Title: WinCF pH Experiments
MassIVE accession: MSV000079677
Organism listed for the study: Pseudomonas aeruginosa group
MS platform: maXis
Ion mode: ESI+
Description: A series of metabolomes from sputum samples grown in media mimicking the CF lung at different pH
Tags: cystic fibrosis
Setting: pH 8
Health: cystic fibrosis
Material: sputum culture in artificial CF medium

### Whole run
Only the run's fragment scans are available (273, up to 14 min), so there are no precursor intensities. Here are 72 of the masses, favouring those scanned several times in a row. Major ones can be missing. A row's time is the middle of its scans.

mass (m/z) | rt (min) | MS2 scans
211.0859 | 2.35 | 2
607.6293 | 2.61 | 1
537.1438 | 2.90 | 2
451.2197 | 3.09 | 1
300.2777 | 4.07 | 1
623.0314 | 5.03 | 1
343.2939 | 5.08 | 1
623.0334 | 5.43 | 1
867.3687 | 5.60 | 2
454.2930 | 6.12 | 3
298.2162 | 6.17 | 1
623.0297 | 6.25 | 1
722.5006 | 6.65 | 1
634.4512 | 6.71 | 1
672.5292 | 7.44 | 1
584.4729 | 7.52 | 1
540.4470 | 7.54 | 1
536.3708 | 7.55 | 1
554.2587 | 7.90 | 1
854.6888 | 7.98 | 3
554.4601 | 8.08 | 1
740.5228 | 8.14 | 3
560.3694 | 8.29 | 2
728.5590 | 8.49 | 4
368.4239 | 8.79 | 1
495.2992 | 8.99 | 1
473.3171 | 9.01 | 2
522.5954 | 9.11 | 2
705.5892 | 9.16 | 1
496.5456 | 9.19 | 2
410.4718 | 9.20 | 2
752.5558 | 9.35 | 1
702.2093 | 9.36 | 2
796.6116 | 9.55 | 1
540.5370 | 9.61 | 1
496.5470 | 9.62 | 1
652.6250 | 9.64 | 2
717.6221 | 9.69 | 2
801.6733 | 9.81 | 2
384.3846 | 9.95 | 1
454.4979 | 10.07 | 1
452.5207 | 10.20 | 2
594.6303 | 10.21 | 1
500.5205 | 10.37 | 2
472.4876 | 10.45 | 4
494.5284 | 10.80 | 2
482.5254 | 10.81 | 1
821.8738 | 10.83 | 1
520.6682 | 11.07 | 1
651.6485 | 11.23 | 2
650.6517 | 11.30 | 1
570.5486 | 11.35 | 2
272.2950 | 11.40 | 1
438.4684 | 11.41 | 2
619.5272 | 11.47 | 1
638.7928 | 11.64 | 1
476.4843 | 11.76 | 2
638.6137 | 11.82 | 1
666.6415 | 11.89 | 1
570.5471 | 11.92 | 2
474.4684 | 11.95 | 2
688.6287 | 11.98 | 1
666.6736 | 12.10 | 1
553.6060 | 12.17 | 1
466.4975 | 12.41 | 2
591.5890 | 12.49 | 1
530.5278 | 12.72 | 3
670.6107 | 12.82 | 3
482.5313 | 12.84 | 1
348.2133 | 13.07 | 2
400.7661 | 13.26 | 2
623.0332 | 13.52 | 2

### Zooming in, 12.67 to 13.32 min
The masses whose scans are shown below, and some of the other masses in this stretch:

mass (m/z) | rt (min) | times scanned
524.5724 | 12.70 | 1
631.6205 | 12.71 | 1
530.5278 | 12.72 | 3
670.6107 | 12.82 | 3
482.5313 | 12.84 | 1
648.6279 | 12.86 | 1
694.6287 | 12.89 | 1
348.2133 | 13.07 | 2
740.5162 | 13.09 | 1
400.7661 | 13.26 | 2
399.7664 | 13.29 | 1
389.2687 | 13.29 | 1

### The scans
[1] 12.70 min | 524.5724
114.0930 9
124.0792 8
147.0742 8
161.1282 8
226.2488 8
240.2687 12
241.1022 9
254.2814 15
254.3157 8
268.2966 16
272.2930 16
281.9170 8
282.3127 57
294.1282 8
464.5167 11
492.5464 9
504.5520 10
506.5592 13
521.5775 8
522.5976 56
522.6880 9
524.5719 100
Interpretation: Neutral losses: H2O to 506.5592, CH4O to 492.5464. No confident formula. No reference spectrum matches.

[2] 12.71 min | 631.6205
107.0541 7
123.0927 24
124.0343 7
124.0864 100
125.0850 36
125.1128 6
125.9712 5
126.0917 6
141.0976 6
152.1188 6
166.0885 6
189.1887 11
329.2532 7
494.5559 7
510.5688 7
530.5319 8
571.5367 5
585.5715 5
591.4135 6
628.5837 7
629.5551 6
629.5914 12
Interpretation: By mass alone: 126.0917 C7H12NO+, 124.0864 C6H10N3+. No confident formula. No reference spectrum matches.

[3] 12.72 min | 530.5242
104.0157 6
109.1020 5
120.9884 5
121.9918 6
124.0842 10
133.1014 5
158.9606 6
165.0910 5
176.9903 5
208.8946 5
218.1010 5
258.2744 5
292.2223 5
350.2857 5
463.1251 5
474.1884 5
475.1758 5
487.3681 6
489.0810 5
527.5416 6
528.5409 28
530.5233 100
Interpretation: By mass alone: 133.1014 C10H13+, 109.1020 C8H13+. No confident formula. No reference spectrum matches.

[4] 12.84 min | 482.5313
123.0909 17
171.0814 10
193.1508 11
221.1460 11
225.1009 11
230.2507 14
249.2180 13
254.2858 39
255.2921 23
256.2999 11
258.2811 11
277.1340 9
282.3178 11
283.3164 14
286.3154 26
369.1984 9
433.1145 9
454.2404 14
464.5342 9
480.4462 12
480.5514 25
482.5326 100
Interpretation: Composition C32H68NO+; not identified further. A better scan would help confirm this.

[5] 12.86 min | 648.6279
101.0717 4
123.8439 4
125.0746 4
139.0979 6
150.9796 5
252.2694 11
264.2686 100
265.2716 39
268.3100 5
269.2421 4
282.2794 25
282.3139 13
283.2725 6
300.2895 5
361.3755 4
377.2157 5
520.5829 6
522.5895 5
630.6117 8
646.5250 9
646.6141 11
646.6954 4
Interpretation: [M+H]+ of Cer 18:1;O2/24:1, C42H81NO3 (rule-based lipid annotation).
Fragment ions:
252.2694 = C17H34N+
264.2686 = C18H34N+
282.2794 = C18H36NO+
282.3139 = C19H40N+
300.2895 = C18H38NO2+
520.5829 = C36H74N+

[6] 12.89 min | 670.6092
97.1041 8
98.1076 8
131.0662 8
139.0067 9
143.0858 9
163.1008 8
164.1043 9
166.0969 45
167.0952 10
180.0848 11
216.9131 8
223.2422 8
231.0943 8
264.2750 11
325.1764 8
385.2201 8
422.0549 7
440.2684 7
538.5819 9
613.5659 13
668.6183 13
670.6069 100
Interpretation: Appears at about the same time as scan 5, and the two masses fit one molecule, C42H81NO3, as [M+H]+ there and [M+Na]+ here. The ion is then C42H81NNaO3+.

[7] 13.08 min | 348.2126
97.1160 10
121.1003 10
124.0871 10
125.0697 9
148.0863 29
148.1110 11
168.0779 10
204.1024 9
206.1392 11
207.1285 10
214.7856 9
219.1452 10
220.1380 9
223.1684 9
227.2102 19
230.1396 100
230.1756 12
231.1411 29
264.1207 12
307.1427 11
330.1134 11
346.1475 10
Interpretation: By mass alone: 148.0863 C8H10N3+, 121.1003 C9H13+. Ranked ion formulas (unconfirmed): C15H30N3O6+, score 0.11. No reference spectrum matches.

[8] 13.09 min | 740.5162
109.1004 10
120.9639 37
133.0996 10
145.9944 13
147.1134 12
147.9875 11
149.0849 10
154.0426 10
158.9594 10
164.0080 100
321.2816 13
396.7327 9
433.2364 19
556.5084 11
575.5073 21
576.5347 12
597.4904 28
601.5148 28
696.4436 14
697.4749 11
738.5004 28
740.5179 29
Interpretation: A weak lead: PE 34:1, C39H76NO8P, [M+Na]+. A better scan would help confirm this.
Fragment ions:
109.1004 = C8H13+
164.0080 = C2H8NNaO4P+
433.2364 = C21H38O7P+
601.5148 = C37H70NaO4+
697.4749 = C37H71NaO8P+ (C2H5N lost)
740.5179 = C39H76NNaO8P+ (precursor)

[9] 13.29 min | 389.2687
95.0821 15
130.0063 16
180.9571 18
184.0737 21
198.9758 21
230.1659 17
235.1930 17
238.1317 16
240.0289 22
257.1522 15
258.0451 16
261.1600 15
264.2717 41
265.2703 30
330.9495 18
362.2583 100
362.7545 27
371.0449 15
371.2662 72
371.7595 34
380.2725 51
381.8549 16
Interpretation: Tentative composition C24H37O4+. Some main peaks are unassigned, so the spectrum may be mixed.

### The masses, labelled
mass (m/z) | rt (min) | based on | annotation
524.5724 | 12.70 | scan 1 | not assigned
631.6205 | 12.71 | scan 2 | not assigned
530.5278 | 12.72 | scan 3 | not assigned
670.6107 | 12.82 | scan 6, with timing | probably [M+Na]+ of the molecule that gives 648.6279 (Cer 18:1;O2/24:1)
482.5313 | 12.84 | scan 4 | probably C32H68NO+
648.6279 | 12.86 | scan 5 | Cer 18:1;O2/24:1, C42H81NO3 [M+H]+
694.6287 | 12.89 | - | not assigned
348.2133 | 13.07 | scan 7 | not assigned
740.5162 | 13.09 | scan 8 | tentatively PE 34:1, C39H76NO8P [M+Na]+
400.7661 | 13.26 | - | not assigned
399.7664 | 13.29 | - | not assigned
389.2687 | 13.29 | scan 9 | tentatively C24H37O4+ (the spectrum may be mixed)

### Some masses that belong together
- At 12.86 min, 2 masses probably come from one molecule, Cer 18:1;O2/24:1 (C42H81NO3): 648.6279 [M+H]+ and 670.6107 [M+Na]+.